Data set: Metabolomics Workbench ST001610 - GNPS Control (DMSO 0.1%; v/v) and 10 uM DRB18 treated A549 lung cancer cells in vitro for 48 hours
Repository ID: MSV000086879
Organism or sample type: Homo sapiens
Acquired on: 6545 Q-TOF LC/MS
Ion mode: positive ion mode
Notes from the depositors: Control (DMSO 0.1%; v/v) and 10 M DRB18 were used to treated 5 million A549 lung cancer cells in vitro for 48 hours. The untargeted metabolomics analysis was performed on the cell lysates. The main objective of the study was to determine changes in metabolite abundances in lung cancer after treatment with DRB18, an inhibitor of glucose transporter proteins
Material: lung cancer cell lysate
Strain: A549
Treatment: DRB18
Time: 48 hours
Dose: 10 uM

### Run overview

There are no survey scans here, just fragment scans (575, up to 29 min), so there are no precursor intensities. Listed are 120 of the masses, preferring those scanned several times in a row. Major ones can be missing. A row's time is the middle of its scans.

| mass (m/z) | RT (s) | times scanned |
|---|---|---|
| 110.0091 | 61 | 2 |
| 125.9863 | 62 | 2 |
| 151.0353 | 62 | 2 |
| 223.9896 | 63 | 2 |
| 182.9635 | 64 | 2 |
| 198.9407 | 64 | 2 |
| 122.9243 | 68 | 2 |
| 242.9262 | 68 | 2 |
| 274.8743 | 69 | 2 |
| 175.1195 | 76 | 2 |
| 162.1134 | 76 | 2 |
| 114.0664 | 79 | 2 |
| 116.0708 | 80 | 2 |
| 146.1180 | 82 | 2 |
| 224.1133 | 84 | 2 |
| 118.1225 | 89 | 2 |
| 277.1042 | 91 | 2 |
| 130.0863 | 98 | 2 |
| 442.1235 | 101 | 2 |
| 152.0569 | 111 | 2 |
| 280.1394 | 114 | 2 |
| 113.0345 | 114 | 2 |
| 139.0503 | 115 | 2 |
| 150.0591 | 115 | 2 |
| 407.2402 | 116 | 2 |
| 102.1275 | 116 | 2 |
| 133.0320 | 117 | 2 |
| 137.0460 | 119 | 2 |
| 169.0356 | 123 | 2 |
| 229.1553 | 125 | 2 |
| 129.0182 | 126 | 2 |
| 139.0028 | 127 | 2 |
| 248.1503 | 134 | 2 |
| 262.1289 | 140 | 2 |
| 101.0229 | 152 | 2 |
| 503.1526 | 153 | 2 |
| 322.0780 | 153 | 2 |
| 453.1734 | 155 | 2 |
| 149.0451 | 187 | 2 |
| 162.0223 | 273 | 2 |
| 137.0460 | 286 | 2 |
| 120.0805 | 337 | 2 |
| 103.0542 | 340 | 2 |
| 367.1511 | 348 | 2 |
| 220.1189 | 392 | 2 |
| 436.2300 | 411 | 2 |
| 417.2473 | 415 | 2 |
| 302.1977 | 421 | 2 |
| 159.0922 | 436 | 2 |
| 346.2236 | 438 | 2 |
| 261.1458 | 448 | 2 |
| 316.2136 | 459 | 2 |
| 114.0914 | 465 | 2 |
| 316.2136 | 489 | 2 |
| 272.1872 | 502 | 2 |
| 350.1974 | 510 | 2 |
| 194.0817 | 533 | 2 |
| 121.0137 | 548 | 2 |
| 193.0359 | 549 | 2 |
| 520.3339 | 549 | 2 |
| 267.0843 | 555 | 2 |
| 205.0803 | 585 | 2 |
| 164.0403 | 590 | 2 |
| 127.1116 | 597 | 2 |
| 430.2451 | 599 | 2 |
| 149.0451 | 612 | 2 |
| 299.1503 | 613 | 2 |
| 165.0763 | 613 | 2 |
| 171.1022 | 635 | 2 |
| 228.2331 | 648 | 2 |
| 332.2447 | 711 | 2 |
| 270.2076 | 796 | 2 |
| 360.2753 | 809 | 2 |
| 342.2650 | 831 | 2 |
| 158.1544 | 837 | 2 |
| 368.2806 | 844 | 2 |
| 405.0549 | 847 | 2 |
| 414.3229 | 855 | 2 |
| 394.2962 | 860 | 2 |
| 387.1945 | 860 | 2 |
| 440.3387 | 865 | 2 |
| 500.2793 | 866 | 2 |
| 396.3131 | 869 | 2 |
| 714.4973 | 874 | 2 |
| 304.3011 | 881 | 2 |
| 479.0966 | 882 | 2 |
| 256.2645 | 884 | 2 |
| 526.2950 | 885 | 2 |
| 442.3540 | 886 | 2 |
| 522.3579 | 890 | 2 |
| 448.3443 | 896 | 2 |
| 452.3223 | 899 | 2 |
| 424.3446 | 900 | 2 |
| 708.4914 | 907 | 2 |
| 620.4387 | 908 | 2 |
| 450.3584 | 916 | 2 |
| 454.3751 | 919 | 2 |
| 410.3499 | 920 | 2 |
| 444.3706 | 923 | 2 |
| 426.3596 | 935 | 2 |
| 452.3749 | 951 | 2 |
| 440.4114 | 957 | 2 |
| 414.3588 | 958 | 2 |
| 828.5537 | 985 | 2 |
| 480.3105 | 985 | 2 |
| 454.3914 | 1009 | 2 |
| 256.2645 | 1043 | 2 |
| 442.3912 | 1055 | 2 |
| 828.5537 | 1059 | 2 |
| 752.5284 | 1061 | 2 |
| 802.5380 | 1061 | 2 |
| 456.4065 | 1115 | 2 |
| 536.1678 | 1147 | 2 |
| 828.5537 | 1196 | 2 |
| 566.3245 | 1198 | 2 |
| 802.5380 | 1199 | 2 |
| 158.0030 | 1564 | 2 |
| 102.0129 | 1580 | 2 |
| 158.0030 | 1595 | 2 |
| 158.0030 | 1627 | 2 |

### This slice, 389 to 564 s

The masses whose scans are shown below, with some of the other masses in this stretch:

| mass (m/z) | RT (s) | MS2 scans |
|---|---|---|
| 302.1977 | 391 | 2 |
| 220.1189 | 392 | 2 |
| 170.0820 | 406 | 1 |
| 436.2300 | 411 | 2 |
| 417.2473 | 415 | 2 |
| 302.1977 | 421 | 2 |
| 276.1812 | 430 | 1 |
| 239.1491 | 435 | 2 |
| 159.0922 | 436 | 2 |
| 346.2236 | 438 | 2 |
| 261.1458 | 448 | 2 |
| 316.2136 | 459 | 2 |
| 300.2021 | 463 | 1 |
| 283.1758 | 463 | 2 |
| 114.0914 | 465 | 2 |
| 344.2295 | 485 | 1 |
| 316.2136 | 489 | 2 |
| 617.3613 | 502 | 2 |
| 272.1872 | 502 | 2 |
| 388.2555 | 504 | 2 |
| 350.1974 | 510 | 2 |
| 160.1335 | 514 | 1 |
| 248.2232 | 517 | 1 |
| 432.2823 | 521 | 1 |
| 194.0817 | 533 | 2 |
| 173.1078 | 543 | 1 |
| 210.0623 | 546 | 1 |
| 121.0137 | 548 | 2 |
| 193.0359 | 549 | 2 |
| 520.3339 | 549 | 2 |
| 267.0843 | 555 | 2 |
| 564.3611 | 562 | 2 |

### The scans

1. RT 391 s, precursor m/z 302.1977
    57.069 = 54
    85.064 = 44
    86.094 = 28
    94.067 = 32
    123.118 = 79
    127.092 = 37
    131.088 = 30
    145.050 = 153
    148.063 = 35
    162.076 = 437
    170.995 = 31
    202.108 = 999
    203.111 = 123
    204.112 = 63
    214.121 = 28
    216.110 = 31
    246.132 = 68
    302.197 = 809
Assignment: Tentative composition C15H28NO5+. This spectrum alone may not be enough to confirm it. (p = 0.73).
Peaks: 57.069: C4H9+ | 85.064: C5H9O+ | 145.050: C6H9O4+ | 162.076: C6H12NO4+ | 202.108: C9H16NO4+ | 302.197: C15H28NO5+ (precursor)

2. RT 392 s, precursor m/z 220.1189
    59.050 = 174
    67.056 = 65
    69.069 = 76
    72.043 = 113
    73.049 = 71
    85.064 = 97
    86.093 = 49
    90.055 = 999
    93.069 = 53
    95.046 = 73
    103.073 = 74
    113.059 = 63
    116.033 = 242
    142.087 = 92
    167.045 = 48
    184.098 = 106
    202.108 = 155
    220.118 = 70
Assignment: [M+H]+ of C9H17NO5; best candidate, uncertain: pantothenic acid, CC(C)(CO)C(O)C(=O)NCCC(=O)O. This spectrum alone may not be enough to confirm it. (p = 0.51).
Peaks: 59.050: C3H7O+ | 90.055: C3H8NO2+ | 93.069: C7H9+ | 113.059: C6H9O2+ | 116.033: C4H6NO3+ | 184.098: C9H14NO3+ (2 H2O lost) | 202.108: C9H16NO4+ (H2O lost) | 220.118: C9H18NO5+ (precursor)
Possible structures for C9H17NO5 [M+H]+ (probability): pantothenic acid, CC(C)(CO)C(O)C(=O)NCCC(=O)O, p=51% | not listed, p=49%

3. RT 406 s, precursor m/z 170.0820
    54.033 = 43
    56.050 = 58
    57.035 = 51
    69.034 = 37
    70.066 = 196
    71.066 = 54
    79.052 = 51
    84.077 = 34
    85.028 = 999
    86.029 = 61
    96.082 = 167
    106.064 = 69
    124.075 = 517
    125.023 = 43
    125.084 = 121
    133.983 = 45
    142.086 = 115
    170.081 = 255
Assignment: The ion is C8H12NO3+. (p = 0.99).
Peaks: 54.033: C3H4N+ | 56.050: C3H6N+ | 70.066: C4H8N+ | 85.028: C4H5O2+ (C4H7NO lost) | 96.082: C6H10N+ (C2H2O3 lost) | 106.064: C7H8N+ (CH2O2 + H2O lost) | 125.023: C6H5O3+ (C2H7N lost) | 142.086: C7H12NO2+ (CO lost) | 170.081: C8H12NO3+ (precursor)

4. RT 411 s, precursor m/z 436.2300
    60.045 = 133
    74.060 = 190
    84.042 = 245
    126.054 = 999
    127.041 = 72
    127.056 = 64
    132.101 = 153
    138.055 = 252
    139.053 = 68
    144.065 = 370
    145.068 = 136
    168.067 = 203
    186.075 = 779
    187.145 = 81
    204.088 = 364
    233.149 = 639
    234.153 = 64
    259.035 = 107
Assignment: Neutral losses: C8H13NO5 to 233.149. Small ions: 144.065 C6H10NO3+, 74.060 C3H8NO+, 60.045 C2H6NO+. Formula: undetermined. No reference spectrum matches.

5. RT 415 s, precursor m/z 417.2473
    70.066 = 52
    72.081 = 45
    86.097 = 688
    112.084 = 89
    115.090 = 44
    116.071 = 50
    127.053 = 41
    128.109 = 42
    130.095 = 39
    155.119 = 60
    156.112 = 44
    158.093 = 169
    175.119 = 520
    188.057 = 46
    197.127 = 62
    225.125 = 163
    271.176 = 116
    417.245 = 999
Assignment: Ion C17H33N6O6+, likely [M+H]+ of C17H32N6O6; structure open. (p = 0.94). Class: Polypeptides.
Peaks: 72.081: C4H10N+ | 86.097: C5H12N+ | 116.071: C5H10NO2+ | 156.112: C7H14N3O+ | 158.093: C6H12N3O2+ | 175.119: C6H15N4O2+ | 188.057: C8H6N5O+ | 225.125: C14H15N3+• | 271.176: C12H23N4O3+ | 417.245: C17H33N6O6+ (precursor)

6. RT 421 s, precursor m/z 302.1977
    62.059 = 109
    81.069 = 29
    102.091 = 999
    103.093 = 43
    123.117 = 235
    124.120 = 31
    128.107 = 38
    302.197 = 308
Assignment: [M+H]+ of C15H27NO5; best candidate, uncertain: CC1(C)CC(OC(=O)CCC(=O)O)CC(C)(C)N1CCO. (p = 0.65).
Peaks: 102.091: C5H12NO+ | 123.117: C9H15+ | 302.197: C15H28NO5+ (precursor)
Possible structures for C15H27NO5 [M+H]+ (probability): CC1(C)CC(OC(=O)CCC(=O)O)CC(C)(C)N1CCO, p=65% | CC1(C)CC(O)CC(C)(C)N1CCOC(=O)CCC(=O)O, p=5% | CCON1C(C)(C)CC(OC(=O)CCC(=O)O)CC1(C)C, p=4% | CC(O)N1C(C)(C)CC(OC(=O)CCC(=O)O)CC1(C)C, p=3% | not listed, p=23%

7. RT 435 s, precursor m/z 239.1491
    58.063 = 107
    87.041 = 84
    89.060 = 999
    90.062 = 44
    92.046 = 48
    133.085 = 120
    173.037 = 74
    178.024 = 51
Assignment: [M+H]+ of C10H22O6; best candidate, uncertain: pentaethylene glycol, OCCOCCOCCOCCOCCO. This scan alone may not settle the call. (p = 0.64).
Peaks: 89.060: C4H9O2+ | 133.085: C6H13O3+
Possible structures for C10H22O6 [M+H]+ (probability): pentaethylene glycol, OCCOCCOCCOCCOCCO, p=64% | not listed, p=36%

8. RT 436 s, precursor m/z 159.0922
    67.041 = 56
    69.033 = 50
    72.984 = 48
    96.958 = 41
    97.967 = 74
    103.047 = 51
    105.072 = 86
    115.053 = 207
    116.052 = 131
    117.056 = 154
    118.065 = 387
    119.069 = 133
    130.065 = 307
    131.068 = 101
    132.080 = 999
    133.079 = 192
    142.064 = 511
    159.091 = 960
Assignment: The ion is C10H11N2+. This scan alone may not settle the call. (p = 0.98).
Peaks: 115.053: C9H7+ (CH4N2 lost) | 118.065: C8H8N+ (C2H3N lost) | 130.065: C9H8N+ (CH3N lost) | 132.080: C9H10N+ (HCN lost) | 142.064: C10H8N+ (NH3 lost) | 159.091: C10H11N2+ (precursor)

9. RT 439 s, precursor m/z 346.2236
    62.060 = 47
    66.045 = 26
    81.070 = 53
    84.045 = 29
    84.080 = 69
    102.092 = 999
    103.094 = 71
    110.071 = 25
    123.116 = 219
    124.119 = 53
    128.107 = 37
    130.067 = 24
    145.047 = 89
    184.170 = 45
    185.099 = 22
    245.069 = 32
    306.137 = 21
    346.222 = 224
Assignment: Ion C17H32NO6+, likely [M+H]+ of C17H31NO6; structure open. (p = 0.98).
Peaks: 62.060: C2H8NO+ | 81.070: C6H9+ | 84.080: C5H10N+ | 102.092: C5H12NO+ | 123.116: C9H15+ | 184.170: C11H22NO+ | 346.222: C17H32NO6+ (precursor)
Possible structures for C17H31NO6 [M+H]+ (probability): CC1(C)CC(OC(=O)CCC(=O)OCCO)CC(C)(C)N1CCO (in silico), p=16% | CC1(C)CC(OCCOC(=O)CCC(=O)O)CC(C)(C)N1CCO (in silico), p=5% | not listed, p=79%

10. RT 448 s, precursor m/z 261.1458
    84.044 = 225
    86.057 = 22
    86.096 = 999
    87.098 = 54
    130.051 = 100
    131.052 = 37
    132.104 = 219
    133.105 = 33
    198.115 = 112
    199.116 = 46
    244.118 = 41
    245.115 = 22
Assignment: Putatively gamma-Glutamylleucine (C11H20N2O5, [M+H]+): CC(C)CC(N=C(O)CCC(N)C(=O)O)C(=O)O A positional isomer or stereoisomer could give the same spectrum. (Carboxylic acids and derivatives).
Peaks: 84.044: C4H6NO+ | 86.096: C5H12N+ | 244.118: C11H18NO5+ (NH3 lost)

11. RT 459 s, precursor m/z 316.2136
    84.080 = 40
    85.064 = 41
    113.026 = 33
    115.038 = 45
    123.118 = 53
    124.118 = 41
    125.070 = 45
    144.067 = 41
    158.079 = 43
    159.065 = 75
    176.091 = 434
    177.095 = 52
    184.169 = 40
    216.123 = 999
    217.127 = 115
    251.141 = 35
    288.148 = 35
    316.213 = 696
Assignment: Tentative composition C16H30NO5+. This spectrum alone may not be enough to confirm it. (p = 0.55).
Peaks: 85.064: C5H9O+ | 159.065: C7H11O4+ | 176.091: C7H14NO4+ | 216.123: C10H18NO4+ | 316.213: C16H30NO5+ (precursor)
Possible structures for C16H29NO5 [M+H]+ (probability): COC(=O)CCC(=O)OCCN1C(C)(C)CC(O)CC1(C)C, p=31% | not listed, p=69%

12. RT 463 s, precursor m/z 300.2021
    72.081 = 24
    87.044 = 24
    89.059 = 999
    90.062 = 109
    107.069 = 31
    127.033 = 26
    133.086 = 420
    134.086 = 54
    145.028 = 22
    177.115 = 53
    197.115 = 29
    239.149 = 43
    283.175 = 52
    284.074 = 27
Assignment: Best structure, with high confidence: Hexaethylene glycol, OCCOCCOCCOCCOCCOCCO (C12H26O7, [M+NH4]+). (p = 0.91). Class: Organooxygen compounds.
Peaks: 89.059: C4H9O2+ from *CCOCCO | 133.086: C6H13O3+ from *CCOCCOCCO | 239.149: C10H23O6+ from *OCCOCCOCCOCCOCCO | 283.175: C12H27O7+ (NH3 lost)
Possible structures for C12H26O7 [M+NH4]+ (probability): Hexaethylene glycol, OCCOCCOCCOCCOCCOCCO, p=91% | not listed, p=9%

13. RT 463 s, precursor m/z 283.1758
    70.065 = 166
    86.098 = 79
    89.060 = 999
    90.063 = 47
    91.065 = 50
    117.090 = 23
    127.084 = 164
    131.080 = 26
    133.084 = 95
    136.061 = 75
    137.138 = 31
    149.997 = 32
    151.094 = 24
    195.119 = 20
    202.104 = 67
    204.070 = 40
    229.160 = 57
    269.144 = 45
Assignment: Elutes with scan 12, and together they fit one molecule, C12H26O7, as [M+NH4]+ there and [M+H]+ here. From this scan alone: Small ions: 89.060 C4H9O2+, 70.065 C4H8N+. Commonly read as 89.060 (polyethylene glycol unit), 70.065 (proline immonium), though other structures fit. Formula: undetermined. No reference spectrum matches.

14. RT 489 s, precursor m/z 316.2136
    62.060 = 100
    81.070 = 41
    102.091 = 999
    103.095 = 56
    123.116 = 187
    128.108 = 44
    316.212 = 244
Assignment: Ion C16H30NO5+, likely [M+H]+ of C16H29NO5; structure open. (p = 0.91). Class: Fatty Acyls.
Peaks: 62.060: C2H8NO+ | 81.070: C6H9+ | 102.091: C5H12NO+ | 123.116: C9H15+ | 128.108: C7H14NO+ | 316.212: C16H30NO5+ (precursor)
Possible structures for C16H29NO5 [M+H]+ (probability): COC(=O)CCC(=O)OCCN1C(C)(C)CC(O)CC1(C)C, p=11% | CC1(C)CC(OC(=O)CCCC(=O)O)CC(C)(C)N1CCO (in silico), p=3% | COC(=O)CCC(=O)OC1CC(C)(C)N(CCO)C(C)(C)C1 (in silico), p=3% | not listed, p=83%

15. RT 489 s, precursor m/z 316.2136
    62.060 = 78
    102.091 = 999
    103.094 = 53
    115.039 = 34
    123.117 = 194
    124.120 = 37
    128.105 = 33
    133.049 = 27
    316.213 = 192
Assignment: Ion C16H30NO5+, likely [M+H]+ of C16H29NO5; structure open. (p = 0.91). Class: Fatty Acyls.
Peaks: 62.060: C2H8NO+ | 102.091: C5H12NO+ | 123.117: C9H15+ | 316.213: C16H30NO5+ (precursor)
Possible structures for C16H29NO5 [M+H]+ (probability): COC(=O)CCC(=O)OCCN1C(C)(C)CC(O)CC1(C)C, p=11% | CC1(C)CC(OC(=O)CCCC(=O)O)CC(C)(C)N1CCO (in silico), p=3% | COC(=O)CCC(=O)OC1CC(C)(C)N(CCO)C(C)(C)C1 (in silico), p=3% | not listed, p=83%

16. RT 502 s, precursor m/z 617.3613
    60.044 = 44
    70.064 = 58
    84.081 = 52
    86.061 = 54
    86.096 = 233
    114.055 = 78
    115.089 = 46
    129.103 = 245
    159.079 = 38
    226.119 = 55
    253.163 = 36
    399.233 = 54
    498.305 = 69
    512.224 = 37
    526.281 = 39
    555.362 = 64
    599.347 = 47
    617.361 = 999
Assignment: Neutral losses: H2O to 599.347. Small ions: 129.103 C6H13N2O+, 114.055 C5H8NO2+, 86.096 C5H12N+, 86.061 C4H8NO+, 84.081 C5H10N+, 60.044 C2H6NO+. Commonly read as 86.096 (leucine or isoleucine immonium), 84.081 (lysine or pipecolate immonium), though other structures fit. Formula: undetermined. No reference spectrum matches.

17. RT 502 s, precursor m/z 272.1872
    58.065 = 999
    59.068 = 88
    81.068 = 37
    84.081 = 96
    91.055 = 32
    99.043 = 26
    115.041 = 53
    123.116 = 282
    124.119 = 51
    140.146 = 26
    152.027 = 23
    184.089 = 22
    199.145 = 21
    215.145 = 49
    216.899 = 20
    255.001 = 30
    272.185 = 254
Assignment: Tentative composition C14H26NO4+. This spectrum alone may not be enough to confirm it. (p = 0.65).
Peaks: 123.116: C9H15+ | 272.185: C14H26NO4+ (precursor)

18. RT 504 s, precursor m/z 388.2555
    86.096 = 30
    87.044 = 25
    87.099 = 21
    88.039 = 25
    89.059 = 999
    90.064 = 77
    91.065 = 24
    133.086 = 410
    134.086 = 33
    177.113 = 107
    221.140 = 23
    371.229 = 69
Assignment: [M+NH4]+ of C16H34O9, probably Octaethylene glycol, OCCOCCOCCOCCOCCOCCOCCOCCO. (p = 0.77). Class: Organooxygen compounds.
Peaks: 89.059: C4H9O2+ from *CCOCCO | 133.086: C6H13O3+ from *CCOCCOCCO | 177.113: C8H17O4+ from *CCOCCOCCOCCO
Possible structures for C16H34O9 [M+NH4]+ (probability): Octaethylene glycol, OCCOCCOCCOCCOCCOCCOCCOCCO, p=77% | not listed, p=23%

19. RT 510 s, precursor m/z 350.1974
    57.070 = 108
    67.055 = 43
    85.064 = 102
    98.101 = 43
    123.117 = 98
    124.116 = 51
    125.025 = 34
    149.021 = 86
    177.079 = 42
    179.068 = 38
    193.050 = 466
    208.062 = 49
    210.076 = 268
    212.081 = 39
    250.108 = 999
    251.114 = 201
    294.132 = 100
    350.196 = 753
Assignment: Ion C19H28NO5+, likely [M+H]+ of C19H27NO5; structure open. (p = 0.81).
Peaks: 57.070: C4H9+ | 67.055: C5H7+ | 85.064: C5H9O+ | 123.117: C9H15+ | 193.050: C10H9O4+ | 210.076: C10H12NO4+ | 250.108: C13H16NO4+ | 350.196: C19H28NO5+ (precursor)

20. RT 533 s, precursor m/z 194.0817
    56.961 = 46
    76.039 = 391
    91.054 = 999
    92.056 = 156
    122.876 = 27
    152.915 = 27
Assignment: Best structure, with high confidence: Phenylacetylglycine, O=C(O)CNC(=O)Cc1ccccc1 (C10H11NO3, [M+H]+). (p = 0.91). Class: Carboxylic acids and derivatives.
Peaks: 76.039: C2H6NO2+ | 91.054: C7H7+ benzyl/tropylium
Possible structures for C10H11NO3 [M+H]+ (probability): Phenylacetylglycine, O=C(O)CNC(=O)Cc1ccccc1, p=91% | not listed, p=9%

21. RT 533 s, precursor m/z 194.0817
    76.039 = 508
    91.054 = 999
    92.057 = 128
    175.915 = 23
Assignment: [M+H]+ of Phenylacetylglycine (C10H11NO3); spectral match. O=C(O)CNC(=O)Cc1ccccc1. Compound class: Carboxylic acids and derivatives.
Peaks: 76.039: C2H6NO2+ | 91.054: C7H7+ benzyl/tropylium

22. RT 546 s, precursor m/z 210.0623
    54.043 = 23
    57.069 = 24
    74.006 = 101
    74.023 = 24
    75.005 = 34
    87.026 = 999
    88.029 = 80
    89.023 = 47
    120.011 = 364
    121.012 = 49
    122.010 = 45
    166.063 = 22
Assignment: Ion C7H16NO2S2+, likely [M+H]+ of C7H15NO2S2; structure open. (p = 0.94). Class: Carboxylic acids and derivatives.
Peaks: 74.006: C2H4NS+ | 87.026: C4H7S+ | 120.011: C3H6NO2S+ (C4H10S lost) | 122.010: C3H8NS2+ (C4H8O2 lost)
Possible structures for C7H15NO2S2 [M+H]+ (probability): 2-amino-3-(butyldisulfanyl)propanoic acid, CCCCSSCC(N)C(=O)O, p=38% | 2-amino-3-(3-methylsulfanylpropylsulfanyl)propanoic acid, CSCCCSCC(N)C(=O)O, p=12% | CC(C)CSSCC(N)C(=O)O (in silico), p=6% | not listed, p=44%

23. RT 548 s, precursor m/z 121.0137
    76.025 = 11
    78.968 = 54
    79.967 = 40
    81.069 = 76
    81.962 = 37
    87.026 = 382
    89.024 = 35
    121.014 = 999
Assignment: Neutral losses: H2S to 87.026. Small ions: 89.024 C3H5O3+. Formula: undetermined. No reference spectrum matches.

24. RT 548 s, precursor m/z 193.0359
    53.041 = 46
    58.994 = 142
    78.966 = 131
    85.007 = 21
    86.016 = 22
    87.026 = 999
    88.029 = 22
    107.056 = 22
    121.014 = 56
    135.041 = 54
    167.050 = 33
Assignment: The ion is C7H13O2S2+. Another ion of the same compound would help confirm this. (p = 0.94).
Peaks: 78.966: CH3S2+ | 87.026: C4H7S+ | 121.014: C4H9S2+ (C3H4O2 lost)

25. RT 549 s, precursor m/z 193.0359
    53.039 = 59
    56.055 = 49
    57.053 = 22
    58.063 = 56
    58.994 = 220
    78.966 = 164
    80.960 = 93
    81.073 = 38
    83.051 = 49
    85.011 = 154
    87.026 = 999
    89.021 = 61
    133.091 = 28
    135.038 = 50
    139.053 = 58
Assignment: The ion is C7H13O2S2+. Another ion of the same compound would help confirm this. (p = 0.94).
Peaks: 53.039: C4H5+ | 85.011: C4H5S+ | 87.026: C4H7S+

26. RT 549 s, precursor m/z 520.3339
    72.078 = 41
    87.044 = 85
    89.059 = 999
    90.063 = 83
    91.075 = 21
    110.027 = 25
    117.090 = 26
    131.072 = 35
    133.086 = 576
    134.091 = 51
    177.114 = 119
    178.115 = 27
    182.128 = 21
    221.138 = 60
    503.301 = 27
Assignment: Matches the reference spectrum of undecaethylene glycol. Formula C22H46O12, ion [M+NH4]+, structure OCCOCCOCCOCCOCCOCCOCCOCCOCCOCCOCCO. Class: Organic oxygen compounds > Organooxygen compounds.
Peaks: 87.044: C4H7O2+ | 89.059: C4H9O2+ from *CCOCCO | 133.086: C6H13O3+ from *CCOCCOCCO | 221.138: C10H21O5+ from *CCOCCOCCOCCOCCO

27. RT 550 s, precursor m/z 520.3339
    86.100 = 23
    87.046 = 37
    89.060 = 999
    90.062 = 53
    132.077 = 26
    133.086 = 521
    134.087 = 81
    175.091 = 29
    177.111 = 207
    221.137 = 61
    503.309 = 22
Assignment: [M+NH4]+ of undecaethylene glycol (C22H46O12); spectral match. OCCOCCOCCOCCOCCOCCOCCOCCOCCOCCOCCO. Belongs to Organic oxygen compounds / Organooxygen compounds.
Peaks: 89.060: C4H9O2+ from *CCOCCO | 133.086: C6H13O3+ from *CCOCCOCCO | 177.111: C8H17O4+ from *CCOCCOCCOCCO

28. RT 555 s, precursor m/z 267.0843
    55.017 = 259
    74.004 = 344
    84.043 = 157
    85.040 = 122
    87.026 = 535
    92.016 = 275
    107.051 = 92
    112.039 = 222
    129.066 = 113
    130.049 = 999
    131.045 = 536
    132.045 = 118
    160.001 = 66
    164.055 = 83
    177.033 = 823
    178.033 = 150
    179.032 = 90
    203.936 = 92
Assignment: Small ions: 130.049 C5H8NO3+, 129.066 C5H9N2O2+, 112.039 C5H6NO2+, 85.040 C3H5N2O+. Candidate ion formulas, none certain: C9H19N2O3S2+, score 0.39. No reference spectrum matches.

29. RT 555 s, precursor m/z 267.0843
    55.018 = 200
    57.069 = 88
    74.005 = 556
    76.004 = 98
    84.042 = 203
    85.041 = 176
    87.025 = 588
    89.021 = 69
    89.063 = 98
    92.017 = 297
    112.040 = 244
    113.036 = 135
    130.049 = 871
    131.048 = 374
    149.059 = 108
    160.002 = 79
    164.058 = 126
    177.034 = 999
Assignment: Small ions: 130.049 C5H8NO3+, 57.069 C4H9+, 55.018 C3H3O+. Formula: undetermined. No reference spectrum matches.

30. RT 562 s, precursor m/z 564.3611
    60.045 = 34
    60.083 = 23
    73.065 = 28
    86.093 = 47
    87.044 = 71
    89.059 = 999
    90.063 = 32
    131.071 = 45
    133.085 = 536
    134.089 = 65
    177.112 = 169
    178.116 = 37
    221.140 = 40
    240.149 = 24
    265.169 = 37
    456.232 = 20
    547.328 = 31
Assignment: C24H50O13, [M+NH4]+: dodecaethylene glycol or an isomer (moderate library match). OCCOCCOCCOCCOCCOCCOCCOCCOCCOCCOCCOCCO. Compound class: Organooxygen compounds.
Peaks: 73.065: C4H9O+ | 87.044: C4H7O2+ | 89.059: C4H9O2+ | 131.071: C6H11O3+ | 133.085: C6H13O3+ | 177.112: C8H17O4+

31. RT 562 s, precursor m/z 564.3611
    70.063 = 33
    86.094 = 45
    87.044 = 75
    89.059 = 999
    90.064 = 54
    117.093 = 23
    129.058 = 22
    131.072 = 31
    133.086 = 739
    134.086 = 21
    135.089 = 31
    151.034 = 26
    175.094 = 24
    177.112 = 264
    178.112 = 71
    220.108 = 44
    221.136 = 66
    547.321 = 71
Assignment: Level 3: C24H50O13 | [M+NH4]+ | dodecaethylene glycol or isomer | C(COCCOCCO)OCCOCCOCCOCCOCCOCCOCCOCCOCCO. Belongs to Organic oxygen compounds > Organooxygen compounds.
Peaks: 87.044: C4H7O2+ | 89.059: C4H9O2+ | 133.086: C6H13O3+ | 177.112: C8H17O4+

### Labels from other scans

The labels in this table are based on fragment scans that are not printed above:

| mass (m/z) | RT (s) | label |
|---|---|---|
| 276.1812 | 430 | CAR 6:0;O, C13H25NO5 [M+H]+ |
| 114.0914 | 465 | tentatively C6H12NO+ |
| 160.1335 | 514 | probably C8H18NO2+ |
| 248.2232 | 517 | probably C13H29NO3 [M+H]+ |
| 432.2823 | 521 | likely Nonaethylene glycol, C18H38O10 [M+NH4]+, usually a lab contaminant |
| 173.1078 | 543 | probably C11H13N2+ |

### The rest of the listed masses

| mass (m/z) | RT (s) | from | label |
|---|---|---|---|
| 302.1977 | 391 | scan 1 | tentatively C15H28NO5+ |
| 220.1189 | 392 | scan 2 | tentatively pantothenic acid, C9H17NO5 [M+H]+ |
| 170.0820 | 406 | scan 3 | C8H12NO3+ |
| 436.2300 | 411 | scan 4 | no label |
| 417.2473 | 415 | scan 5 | probably C17H32N6O6 [M+H]+ |
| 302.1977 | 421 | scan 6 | tentatively CC1(C)CC(OC(=O)CCC(=O)O)CC(C)(C)N1CCO, C15H27NO5 [M+H]+, usually a lab contaminant |
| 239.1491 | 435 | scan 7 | tentatively pentaethylene glycol, C10H22O6 [M+H]+, usually a lab contaminant |
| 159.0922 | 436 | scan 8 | probably C10H11N2+ |
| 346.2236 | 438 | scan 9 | probably C17H31NO6 [M+H]+ |
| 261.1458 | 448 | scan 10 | putatively gamma-Glutamylleucine or an isomer, C11H20N2O5 [M+H]+ |
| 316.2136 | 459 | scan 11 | tentatively C16H30NO5+ |
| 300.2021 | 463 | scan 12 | Hexaethylene glycol, C12H26O7 [M+NH4]+, usually a lab contaminant |
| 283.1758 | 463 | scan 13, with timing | probably [M+H]+ of the molecule that gives 300.2021 (Hexaethylene glycol), usually a lab contaminant |
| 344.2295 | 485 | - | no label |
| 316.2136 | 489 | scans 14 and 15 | probably C16H29NO5 [M+H]+ |
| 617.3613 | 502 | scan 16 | no label |
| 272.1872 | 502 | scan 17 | tentatively C14H26NO4+ |
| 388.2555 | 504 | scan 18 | likely Octaethylene glycol, C16H34O9 [M+NH4]+, usually a lab contaminant |
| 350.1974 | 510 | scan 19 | probably C19H27NO5 [M+H]+ |
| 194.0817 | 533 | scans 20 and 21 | Phenylacetylglycine, C10H11NO3 [M+H]+ |
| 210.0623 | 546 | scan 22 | probably C7H15NO2S2 [M+H]+ |
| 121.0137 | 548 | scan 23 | no label |
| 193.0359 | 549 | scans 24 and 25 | probably C7H13O2S2+ |
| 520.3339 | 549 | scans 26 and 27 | putatively undecaethylene glycol, C22H46O12 [M+NH4]+, usually a lab contaminant |
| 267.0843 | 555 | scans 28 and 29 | no label |
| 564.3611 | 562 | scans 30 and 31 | tentatively dodecaethylene glycol or an isomer, C24H50O13 [M+NH4]+, usually a lab contaminant |

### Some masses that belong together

- At 463 s, 2 masses probably come from one molecule, Hexaethylene glycol (C12H26O7), usually a lab contaminant: 300.2021 [M+NH4]+ and 283.1758 [M+H]+.